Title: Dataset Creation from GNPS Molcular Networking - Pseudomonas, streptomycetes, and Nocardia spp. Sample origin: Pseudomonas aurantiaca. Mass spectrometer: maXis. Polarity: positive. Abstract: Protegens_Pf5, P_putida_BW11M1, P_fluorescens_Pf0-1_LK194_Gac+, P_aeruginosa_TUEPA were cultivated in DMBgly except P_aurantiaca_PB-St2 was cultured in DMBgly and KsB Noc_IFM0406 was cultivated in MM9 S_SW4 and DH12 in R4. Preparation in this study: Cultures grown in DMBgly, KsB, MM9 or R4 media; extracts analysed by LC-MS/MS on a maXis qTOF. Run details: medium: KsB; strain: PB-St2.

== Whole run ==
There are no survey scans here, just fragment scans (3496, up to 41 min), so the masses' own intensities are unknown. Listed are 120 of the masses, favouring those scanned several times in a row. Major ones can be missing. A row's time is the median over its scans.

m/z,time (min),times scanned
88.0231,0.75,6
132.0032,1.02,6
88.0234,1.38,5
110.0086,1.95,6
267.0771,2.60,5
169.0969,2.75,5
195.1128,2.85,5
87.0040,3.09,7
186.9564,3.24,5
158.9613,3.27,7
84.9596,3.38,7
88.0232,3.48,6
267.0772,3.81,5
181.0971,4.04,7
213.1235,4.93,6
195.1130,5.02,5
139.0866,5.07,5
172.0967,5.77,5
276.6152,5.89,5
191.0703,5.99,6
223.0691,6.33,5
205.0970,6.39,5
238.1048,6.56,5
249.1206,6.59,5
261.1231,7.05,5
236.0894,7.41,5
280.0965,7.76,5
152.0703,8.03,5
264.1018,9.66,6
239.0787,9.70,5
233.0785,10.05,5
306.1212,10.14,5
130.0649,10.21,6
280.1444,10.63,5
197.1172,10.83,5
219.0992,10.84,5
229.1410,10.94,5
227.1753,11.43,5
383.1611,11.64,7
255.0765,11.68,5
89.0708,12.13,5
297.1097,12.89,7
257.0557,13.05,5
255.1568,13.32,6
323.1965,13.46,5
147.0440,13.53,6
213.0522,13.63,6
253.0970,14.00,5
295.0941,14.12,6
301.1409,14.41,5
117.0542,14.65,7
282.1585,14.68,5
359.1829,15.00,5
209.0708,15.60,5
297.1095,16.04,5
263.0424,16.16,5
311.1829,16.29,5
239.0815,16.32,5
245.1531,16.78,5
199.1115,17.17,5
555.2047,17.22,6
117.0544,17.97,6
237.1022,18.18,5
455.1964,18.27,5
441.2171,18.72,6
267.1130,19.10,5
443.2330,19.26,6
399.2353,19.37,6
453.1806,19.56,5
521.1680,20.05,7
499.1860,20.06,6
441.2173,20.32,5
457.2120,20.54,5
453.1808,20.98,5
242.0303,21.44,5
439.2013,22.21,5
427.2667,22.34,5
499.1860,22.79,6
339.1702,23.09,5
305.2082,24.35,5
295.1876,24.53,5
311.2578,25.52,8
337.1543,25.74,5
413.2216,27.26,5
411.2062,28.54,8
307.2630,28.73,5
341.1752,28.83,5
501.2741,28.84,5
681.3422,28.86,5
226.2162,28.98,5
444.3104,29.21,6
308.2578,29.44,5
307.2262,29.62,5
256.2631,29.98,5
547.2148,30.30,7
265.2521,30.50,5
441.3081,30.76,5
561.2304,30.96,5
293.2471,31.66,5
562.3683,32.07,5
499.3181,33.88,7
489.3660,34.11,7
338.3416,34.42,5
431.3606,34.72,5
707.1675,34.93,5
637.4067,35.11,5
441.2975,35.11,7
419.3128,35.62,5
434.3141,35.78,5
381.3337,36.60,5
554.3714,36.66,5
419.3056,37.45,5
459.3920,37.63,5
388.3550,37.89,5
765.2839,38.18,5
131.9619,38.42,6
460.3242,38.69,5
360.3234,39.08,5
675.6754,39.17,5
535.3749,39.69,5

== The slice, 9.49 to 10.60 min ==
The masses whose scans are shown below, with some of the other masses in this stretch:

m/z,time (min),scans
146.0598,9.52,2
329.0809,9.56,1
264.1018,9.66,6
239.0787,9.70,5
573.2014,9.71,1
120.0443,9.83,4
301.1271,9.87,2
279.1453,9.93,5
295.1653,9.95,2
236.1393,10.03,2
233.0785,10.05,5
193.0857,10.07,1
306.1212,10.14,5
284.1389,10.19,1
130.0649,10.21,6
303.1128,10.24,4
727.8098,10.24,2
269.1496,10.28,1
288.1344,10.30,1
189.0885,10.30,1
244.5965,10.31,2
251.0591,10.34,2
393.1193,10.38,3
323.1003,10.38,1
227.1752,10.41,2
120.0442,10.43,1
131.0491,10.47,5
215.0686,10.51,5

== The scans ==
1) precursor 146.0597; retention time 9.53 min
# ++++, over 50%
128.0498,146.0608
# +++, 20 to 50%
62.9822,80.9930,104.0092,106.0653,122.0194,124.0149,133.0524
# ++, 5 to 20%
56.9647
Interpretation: Ion formula C9H8NO+; adduct and structure open.

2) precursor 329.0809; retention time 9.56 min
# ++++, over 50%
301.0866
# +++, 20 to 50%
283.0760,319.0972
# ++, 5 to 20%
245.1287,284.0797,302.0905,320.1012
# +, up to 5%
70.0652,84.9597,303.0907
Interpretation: Tentative composition C21H13O4+.
Annotated peaks:
  283.0760 C20H11O2+ loss of CH2O2
  301.0866 C20H13O3+ loss of CO

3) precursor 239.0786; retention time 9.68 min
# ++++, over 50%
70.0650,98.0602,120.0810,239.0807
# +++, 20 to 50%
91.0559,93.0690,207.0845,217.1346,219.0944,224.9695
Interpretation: Ion formula C12H12N2NaO2+; adduct and structure open. This ion alone may not settle the call.

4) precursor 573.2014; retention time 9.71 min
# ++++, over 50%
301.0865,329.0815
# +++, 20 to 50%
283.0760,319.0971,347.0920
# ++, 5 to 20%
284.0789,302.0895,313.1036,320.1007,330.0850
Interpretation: Tentative formulas, best first: C27H33N4O8S+ 0.09.

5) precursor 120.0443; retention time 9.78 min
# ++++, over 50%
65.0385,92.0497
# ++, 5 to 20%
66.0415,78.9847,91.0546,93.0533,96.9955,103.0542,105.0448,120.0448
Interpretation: Ion C7H6NO+, likely [M+H-H2O]+ of C7H7NO2; structure open. A better scan would help confirm this.
Ranked candidates for C7H7NO2 [M+H-H2O]+:
  2-Aminobenzoic acid, Nc1ccccc1C(=O)O: 44%
  2-Pyridylacetic acid, O=C(O)Cc1ccccn1: 4%
  none of these: 52%
Annotated peaks:
  65.0385 C5H5+ loss of C2HNO
  92.0497 C6H6N+ loss of CO
  120.0448 C7H6NO+ precursor

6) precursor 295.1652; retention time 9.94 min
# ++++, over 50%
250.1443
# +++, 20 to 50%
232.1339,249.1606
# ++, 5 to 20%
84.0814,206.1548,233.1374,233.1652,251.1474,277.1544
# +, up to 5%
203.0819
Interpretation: Ion C15H23N2O4+, likely [M+H]+ of C15H22N2O4; structure open.
Annotated peaks:
  84.0814 C5H10N+
  206.1548 C13H20NO+ loss of C2H3NO3
  232.1339 C14H18NO2+ loss of CH5NO2
  233.1652 C14H21N2O+ loss of CH2O3
  249.1606 C14H21N2O2+ loss of CH2O2
  250.1443 C14H20NO3+ loss of CH3NO
  277.1544 C15H21N2O3+ loss of H2O

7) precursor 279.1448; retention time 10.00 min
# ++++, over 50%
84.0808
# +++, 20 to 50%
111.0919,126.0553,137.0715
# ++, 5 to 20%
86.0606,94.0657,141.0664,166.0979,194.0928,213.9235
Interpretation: Small ions: 166.0979 C8H12N3O+, 141.0664 C6H9N2O2+, 137.0715 C7H9N2O+, 126.0553 C6H8NO2+, 111.0919 C6H11N2+, 94.0657 C6H8N+, 86.0606 C4H8NO+, 84.0808 C5H10N+. Tentative formulas, best first: C13H19N4O3+ 0.50.

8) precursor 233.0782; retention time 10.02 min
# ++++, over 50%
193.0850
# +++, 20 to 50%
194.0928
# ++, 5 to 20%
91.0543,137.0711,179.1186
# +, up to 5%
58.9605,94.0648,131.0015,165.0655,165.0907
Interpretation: Small ions: 137.0711 C7H9N2O+, 91.0543 C7H7+.

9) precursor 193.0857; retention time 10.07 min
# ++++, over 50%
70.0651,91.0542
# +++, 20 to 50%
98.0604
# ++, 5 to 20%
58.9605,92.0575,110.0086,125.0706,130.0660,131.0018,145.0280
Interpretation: Small ions: 130.0660 C9H8N+, 98.0604 C5H8NO+, 91.0542 C7H7+, 70.0651 C4H8N+.

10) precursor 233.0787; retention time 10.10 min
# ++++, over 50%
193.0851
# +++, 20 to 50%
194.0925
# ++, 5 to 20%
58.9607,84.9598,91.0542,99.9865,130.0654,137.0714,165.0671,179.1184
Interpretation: Small ions: 137.0714 C7H9N2O+, 130.0654 C9H8N+, 91.0542 C7H7+.

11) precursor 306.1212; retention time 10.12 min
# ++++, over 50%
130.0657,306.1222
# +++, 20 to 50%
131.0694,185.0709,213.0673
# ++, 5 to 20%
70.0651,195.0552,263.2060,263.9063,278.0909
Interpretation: Tentative composition C16H17N3NaO2+.
Annotated peaks:
  70.0651 C4H8N+
  130.0657 C9H8N+
  185.0709 C11H9N2O+
  195.0552 C12H7N2O+
  278.0909 C14H13N3NaO2+ loss of C2H4
  306.1222 C16H17N3NaO2+ precursor

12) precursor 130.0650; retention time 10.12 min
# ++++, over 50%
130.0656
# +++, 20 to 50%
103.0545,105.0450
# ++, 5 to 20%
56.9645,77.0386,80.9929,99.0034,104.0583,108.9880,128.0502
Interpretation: Ion formula C9H8N+; adduct and structure open.

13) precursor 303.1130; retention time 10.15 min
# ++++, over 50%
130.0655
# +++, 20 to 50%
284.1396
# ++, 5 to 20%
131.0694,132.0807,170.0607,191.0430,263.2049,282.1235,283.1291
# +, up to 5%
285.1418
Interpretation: Small ions: 132.0807 C9H10N+, 130.0655 C9H8N+. Tentative formulas, best first: C19H15N2O2+ 0.12.

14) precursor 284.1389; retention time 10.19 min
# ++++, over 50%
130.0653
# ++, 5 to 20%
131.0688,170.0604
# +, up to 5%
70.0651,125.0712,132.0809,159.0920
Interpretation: [M+H]+, C16H17N3O2, O=C1NC(Cc2c[nH]c3ccccc23)C(=O)N2CCCC12, cyclo(L-Trp-L-Pro) [level 2]. Compound class: Organic acids and derivatives > Carboxylic acids and derivatives.
Annotated peaks:
  125.0712 C6H9N2O+
  130.0653 C9H8N+ indolylmethyl (quinolinium)
  132.0809 C9H10N+ (piece *Cc1c[nH]c2ccccc12)
  159.0920 C10H11N2+ tryptophan immonium
  170.0604 C11H8NO+

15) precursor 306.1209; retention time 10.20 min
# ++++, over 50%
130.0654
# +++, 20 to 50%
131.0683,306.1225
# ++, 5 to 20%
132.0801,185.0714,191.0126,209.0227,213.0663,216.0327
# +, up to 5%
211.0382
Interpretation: Elutes with scan 14, and the two masses fit one molecule, C16H17N3O2, as [M+H]+ there and [M+Na]+ here. The ion is then C16H17N3NaO2+.
Ranked candidates for C16H17N3O2 [M+Na]+:
  cyclo(L-Trp-L-Pro), O=C1NC(Cc2c[nH]c3ccccc23)C(=O)N2CCCC12: 18%
  none of these: 82%
Annotated peaks:
  130.0654 C9H8N+
  185.0714 C11H9N2O+
  213.0663 C12H9N2O2+ loss of C4H8NNa
  306.1225 C16H17N3NaO2+ precursor

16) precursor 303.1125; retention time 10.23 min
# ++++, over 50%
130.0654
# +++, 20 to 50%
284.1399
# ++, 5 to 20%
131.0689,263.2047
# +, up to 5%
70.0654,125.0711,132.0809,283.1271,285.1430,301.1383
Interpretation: Small ions: 130.0654 C9H8N+. Tentative formulas, best first: C19H15N2O2+ 0.21.

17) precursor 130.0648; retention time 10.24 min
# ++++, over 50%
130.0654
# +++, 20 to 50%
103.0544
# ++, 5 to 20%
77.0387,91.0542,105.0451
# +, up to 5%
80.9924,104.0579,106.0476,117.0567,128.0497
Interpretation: Ion C9H8N+, likely [M+H]+ of C9H7N; structure open.
Annotated peaks:
  77.0387 C6H5+ loss of C3H3N
  91.0542 C7H7+ loss of C2HN
  103.0544 C8H7+ loss of HCN
  117.0567 C8H7N+•
  130.0654 C9H8N+ precursor

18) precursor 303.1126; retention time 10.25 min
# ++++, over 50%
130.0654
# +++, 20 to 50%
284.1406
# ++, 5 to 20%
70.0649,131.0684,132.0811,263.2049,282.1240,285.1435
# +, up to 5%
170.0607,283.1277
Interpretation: Small ions: 132.0811 C9H10N+, 130.0654 C9H8N+, 70.0649 C4H8N+.

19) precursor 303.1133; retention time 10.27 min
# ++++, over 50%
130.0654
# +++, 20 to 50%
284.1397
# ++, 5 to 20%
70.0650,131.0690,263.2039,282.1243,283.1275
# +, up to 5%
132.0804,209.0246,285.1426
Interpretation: Small ions: 130.0654 C9H8N+, 70.0650 C4H8N+.

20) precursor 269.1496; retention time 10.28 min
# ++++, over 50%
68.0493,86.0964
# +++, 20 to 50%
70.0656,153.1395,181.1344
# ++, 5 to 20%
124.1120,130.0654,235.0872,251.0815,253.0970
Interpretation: Tentative composition C13H21N2O4+. Class: Carboxylic acids and derivatives.
Annotated peaks:
  68.0493 C4H6N+
  70.0656 C4H8N+
  86.0964 C5H12N+
  124.1120 C8H14N+
  130.0654 C9H8N+
  153.1395 C9H17N2+
  181.1344 C10H17N2O+ loss of C3H4O3

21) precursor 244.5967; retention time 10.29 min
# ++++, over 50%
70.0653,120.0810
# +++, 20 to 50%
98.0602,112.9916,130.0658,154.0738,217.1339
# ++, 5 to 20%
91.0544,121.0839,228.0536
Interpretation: Not annotated.

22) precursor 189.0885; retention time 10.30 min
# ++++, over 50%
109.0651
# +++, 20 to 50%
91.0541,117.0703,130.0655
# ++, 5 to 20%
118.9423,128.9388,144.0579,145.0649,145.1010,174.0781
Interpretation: Tentative composition C10H14NaO2+.
Ranked candidates for C10H14O2 [M+Na]+:
  6-Pentyl-2H-pyran-2-one, CCCCCc1cccc(=O)o1: 7%
  Perilla ketone, CC(C)CCC(=O)c1ccoc1: 5%
  none of these: 88%
Annotated peaks:
  91.0541 C7H7+ loss of C3H7NaO2
  109.0651 C7H9O+ loss of C3H5NaO
  117.0703 C9H9+

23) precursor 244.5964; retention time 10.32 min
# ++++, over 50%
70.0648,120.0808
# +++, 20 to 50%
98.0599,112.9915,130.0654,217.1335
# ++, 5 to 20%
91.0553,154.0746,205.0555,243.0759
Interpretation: No confident match or formula.

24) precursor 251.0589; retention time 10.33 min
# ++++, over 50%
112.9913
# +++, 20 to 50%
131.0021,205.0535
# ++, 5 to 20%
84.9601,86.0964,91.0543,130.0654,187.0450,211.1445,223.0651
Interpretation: Likely calcium adduct ion: CaC12H14NONa+.

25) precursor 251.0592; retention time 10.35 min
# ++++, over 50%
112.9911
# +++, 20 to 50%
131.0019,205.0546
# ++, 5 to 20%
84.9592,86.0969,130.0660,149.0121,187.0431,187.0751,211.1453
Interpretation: Likely calcium adduct ion: CaC12H14NONa+.

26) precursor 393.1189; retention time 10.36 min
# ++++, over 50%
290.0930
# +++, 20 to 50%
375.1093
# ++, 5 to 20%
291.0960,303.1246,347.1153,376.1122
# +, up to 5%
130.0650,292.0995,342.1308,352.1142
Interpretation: Tentative composition C20H17N4O5+.
Annotated peaks:
  290.0930 C17H12N3O2+
  303.1246 C18H15N4O+ loss of C2H2O4
  347.1153 C19H15N4O3+ loss of CH2O2
  375.1093 C20H15N4O4+ loss of H2O

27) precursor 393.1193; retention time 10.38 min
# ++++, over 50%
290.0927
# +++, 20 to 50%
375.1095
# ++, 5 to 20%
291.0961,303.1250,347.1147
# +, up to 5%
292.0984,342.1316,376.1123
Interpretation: Tentative composition C20H17N4O5+.
Annotated peaks:
  290.0927 C17H12N3O2+
  303.1250 C18H15N4O+ loss of C2H2O4
  347.1147 C19H15N4O3+ loss of CH2O2
  375.1095 C20H15N4O4+ loss of H2O

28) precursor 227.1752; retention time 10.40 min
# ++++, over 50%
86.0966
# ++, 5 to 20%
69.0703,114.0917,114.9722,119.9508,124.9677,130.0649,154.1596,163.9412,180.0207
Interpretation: Ion formula C12H23N2O2+; adduct and structure open. Class: Carboxylic acids and derivatives.
Annotated peaks:
  69.0703 C5H9+
  86.0966 C5H12N+
  114.0917 C6H12NO+
  154.1596 C10H20N+ loss of C2H3NO2

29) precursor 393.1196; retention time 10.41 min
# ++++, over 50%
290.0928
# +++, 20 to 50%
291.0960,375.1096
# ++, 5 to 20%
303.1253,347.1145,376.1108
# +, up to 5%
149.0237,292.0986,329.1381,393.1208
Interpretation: Tentative composition C20H17N4O5+.
Annotated peaks:
  290.0928 C17H12N3O2+
  303.1253 C18H15N4O+ loss of C2H2O4
  347.1145 C19H15N4O3+ loss of CH2O2
  375.1096 C20H15N4O4+ loss of H2O
  393.1208 C20H17N4O5+ precursor

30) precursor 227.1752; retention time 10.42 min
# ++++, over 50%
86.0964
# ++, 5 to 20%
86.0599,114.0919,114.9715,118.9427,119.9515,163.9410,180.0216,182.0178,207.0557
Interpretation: Ion formula C12H23N2O2+; adduct and structure open. Class: Carboxylic acids and derivatives.
Annotated peaks:
  86.0599 C4H8NO+
  86.0964 C5H12N+
  114.0919 C6H12NO+

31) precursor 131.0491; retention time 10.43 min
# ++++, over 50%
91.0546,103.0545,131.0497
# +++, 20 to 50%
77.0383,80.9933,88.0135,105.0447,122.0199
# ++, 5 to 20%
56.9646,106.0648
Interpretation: Losses from the precursor: CO to 103.0545. Small ions: 103.0545 C8H7+, 91.0546 C7H7+, 77.0383 C6H5+.

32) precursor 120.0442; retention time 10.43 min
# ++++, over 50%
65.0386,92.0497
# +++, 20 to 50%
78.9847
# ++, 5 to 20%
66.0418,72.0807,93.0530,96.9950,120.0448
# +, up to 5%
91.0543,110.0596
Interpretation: Ion formula C7H6NO+; adduct and structure open.
Annotated peaks:
  65.0386 C5H5+ loss of C2HNO
  92.0497 C6H6N+ loss of CO
  120.0448 C7H6NO+ precursor

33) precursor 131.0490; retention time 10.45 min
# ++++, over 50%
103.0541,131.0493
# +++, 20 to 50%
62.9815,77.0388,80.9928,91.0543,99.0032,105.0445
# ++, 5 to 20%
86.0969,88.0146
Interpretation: Losses from the precursor: CO to 103.0541. Small ions: 103.0541 C8H7+, 91.0543 C7H7+, 77.0388 C6H5+.

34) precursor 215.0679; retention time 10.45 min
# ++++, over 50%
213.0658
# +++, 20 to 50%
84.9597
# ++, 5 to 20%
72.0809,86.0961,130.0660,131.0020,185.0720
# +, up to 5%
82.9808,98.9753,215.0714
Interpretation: Small ions: 86.0961 C5H12N+, 72.0809 C4H10N+.

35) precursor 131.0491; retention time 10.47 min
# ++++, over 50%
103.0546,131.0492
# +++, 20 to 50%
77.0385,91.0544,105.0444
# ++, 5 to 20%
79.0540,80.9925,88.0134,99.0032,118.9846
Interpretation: Ion formula C9H7O+; adduct and structure open.
Annotated peaks:
  77.0385 C6H5+ loss of C3H2O
  103.0546 C8H7+ loss of CO
  131.0492 C9H7O+ precursor

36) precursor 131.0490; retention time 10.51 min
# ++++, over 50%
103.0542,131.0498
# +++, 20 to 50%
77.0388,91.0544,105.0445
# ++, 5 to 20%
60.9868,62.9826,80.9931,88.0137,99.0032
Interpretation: Ion formula C9H7O+; adduct and structure open.
Annotated peaks:
  77.0388 C6H5+ loss of C3H2O
  103.0542 C8H7+ loss of CO

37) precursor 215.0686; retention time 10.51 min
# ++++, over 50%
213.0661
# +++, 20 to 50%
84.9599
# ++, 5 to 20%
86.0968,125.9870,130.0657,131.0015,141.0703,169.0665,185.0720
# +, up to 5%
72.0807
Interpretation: Small ions: 86.0968 C5H12N+.

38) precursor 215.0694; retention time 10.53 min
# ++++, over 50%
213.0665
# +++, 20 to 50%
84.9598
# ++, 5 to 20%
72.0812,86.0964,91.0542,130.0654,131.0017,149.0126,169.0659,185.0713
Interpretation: Small ions: 91.0542 C7H7+, 86.0964 C5H12N+, 72.0812 C4H10N+.

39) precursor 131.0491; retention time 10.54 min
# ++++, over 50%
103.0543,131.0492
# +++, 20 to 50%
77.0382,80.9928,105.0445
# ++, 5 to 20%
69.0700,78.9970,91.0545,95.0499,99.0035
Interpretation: Ion formula C9H7O+; adduct and structure open.
Annotated peaks:
  77.0382 C6H5+ loss of C3H2O
  103.0543 C8H7+ loss of CO
  131.0492 C9H7O+ precursor

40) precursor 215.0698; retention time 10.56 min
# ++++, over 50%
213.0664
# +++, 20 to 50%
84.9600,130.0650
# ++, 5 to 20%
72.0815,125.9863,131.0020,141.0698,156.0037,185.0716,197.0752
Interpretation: Tentative composition C13H11O3+. The call may need more than this one scan. Some main peaks are unassigned, so the spectrum may be mixed.

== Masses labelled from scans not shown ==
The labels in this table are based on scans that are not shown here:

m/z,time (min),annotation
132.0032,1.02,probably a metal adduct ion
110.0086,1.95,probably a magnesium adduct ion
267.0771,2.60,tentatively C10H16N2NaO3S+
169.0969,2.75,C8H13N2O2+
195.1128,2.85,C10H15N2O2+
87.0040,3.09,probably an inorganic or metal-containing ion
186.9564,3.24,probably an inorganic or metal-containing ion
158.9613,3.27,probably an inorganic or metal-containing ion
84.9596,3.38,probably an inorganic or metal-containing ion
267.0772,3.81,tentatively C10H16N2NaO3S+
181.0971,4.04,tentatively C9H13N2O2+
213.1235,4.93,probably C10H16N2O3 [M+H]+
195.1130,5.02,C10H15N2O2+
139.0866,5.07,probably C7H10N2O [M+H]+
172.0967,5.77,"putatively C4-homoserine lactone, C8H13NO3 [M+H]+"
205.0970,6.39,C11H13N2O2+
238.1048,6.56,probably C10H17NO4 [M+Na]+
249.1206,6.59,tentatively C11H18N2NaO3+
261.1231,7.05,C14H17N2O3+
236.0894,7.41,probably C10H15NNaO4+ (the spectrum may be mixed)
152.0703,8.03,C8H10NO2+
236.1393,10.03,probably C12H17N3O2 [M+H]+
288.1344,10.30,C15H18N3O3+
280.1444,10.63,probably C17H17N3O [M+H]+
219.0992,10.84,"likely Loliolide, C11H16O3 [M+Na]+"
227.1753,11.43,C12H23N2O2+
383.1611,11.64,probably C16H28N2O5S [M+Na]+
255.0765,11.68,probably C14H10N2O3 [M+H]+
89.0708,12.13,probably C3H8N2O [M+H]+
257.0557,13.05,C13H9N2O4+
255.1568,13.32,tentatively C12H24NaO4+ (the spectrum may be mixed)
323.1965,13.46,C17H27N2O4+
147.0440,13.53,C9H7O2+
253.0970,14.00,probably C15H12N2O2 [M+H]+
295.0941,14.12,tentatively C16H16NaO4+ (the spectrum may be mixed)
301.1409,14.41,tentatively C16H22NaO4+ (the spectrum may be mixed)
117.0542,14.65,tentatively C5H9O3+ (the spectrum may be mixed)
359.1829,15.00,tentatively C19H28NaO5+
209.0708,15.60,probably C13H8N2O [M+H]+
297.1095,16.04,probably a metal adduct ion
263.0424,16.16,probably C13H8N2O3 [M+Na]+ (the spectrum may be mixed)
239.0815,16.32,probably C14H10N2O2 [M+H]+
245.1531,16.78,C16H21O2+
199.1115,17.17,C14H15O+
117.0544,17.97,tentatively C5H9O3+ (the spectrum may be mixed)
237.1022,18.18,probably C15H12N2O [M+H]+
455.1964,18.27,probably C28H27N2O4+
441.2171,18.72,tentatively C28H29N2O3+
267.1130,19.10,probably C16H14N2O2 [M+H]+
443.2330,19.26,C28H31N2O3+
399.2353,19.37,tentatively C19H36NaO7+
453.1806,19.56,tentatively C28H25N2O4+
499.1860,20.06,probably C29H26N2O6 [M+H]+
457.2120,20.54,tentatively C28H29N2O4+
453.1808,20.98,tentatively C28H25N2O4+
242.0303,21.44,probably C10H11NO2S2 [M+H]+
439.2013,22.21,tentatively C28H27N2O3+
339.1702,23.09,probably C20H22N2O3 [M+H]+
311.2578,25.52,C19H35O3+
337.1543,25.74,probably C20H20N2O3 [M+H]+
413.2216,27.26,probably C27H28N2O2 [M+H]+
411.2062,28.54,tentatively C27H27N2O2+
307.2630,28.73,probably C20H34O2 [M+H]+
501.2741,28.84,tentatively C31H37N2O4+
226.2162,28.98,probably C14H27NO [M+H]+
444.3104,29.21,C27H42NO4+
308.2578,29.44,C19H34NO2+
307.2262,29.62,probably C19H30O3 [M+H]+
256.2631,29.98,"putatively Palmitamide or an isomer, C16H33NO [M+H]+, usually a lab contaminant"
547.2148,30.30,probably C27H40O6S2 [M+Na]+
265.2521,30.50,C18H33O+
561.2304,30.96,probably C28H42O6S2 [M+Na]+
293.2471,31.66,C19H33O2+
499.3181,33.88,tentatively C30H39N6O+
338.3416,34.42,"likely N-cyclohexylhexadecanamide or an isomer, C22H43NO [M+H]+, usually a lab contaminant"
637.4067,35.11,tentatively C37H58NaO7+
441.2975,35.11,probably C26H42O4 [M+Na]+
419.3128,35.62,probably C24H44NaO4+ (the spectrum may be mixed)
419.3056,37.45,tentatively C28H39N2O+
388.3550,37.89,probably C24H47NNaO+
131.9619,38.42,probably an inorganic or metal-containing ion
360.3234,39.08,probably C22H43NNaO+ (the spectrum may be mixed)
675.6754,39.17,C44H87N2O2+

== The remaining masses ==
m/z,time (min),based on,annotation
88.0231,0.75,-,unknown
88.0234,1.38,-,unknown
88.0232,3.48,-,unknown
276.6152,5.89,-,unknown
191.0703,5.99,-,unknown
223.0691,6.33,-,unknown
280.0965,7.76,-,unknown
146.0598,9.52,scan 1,probably C9H8NO+
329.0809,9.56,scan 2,tentatively C21H13O4+
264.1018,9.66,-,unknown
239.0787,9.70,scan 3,probably C12H12N2NaO2+
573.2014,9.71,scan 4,unknown
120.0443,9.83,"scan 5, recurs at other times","probably C7H7NO2 [M+H-H2O]+ (perhaps background, or a peak's tail)"
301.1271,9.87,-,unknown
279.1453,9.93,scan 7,unknown
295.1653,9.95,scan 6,probably C15H22N2O4 [M+H]+
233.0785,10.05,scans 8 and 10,unknown
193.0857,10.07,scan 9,unknown
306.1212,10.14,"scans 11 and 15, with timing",probably [M+Na]+ of the molecule that gives 284.1389 (putatively cyclo(L-Trp-L-Pro))
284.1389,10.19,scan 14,"putatively cyclo(L-Trp-L-Pro), C16H17N3O2 [M+H]+"
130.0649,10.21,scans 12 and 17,probably C9H7N [M+H]+
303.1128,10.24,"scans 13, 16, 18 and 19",unknown
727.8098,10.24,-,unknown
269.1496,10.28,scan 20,tentatively C13H21N2O4+
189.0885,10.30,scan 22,tentatively C10H14NaO2+
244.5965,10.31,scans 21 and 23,unknown
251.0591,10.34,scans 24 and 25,probably a calcium adduct ion
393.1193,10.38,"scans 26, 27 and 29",tentatively C20H17N4O5+
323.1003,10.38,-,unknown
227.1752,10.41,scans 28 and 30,C12H23N2O2+
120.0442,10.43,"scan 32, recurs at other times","C7H6NO+ (perhaps background, or a peak's tail)"
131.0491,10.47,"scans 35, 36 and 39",C9H7O+
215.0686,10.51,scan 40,tentatively C13H11O3+ (the spectrum may be mixed)
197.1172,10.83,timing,probably [M+H]+ of the molecule that gives 219.0992 (likely Loliolide)
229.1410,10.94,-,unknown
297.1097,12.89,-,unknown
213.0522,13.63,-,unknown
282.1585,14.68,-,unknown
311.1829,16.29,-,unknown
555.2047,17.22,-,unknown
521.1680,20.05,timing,probably [M+Na]+ of the molecule that gives 499.1860 (C29H26N2O6)
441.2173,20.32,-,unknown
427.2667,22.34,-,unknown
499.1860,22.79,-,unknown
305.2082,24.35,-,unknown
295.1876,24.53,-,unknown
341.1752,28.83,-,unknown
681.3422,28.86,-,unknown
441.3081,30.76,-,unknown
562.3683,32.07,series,"probably an ethoxylated polymer, in a series with steps of C2H4O"
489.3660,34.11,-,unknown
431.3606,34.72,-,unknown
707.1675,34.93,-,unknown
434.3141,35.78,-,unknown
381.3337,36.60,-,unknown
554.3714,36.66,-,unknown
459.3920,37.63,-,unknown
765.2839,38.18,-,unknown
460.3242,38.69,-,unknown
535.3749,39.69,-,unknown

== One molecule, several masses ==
- At 10.19 min, 2 masses probably come from one molecule, putatively cyclo(L-Trp-L-Pro) (C16H17N3O2): 284.1389 [M+H]+ and 306.1212 [M+Na]+.
- At 10.84 min, 2 masses probably come from one molecule, likely Loliolide (C11H16O3): 219.0992 [M+Na]+ and 197.1172 [M+H]+.
- At 20.06 min, 2 masses probably come from one molecule, C29H26N2O6: 499.1860 [M+H]+ and 521.1680 [M+Na]+.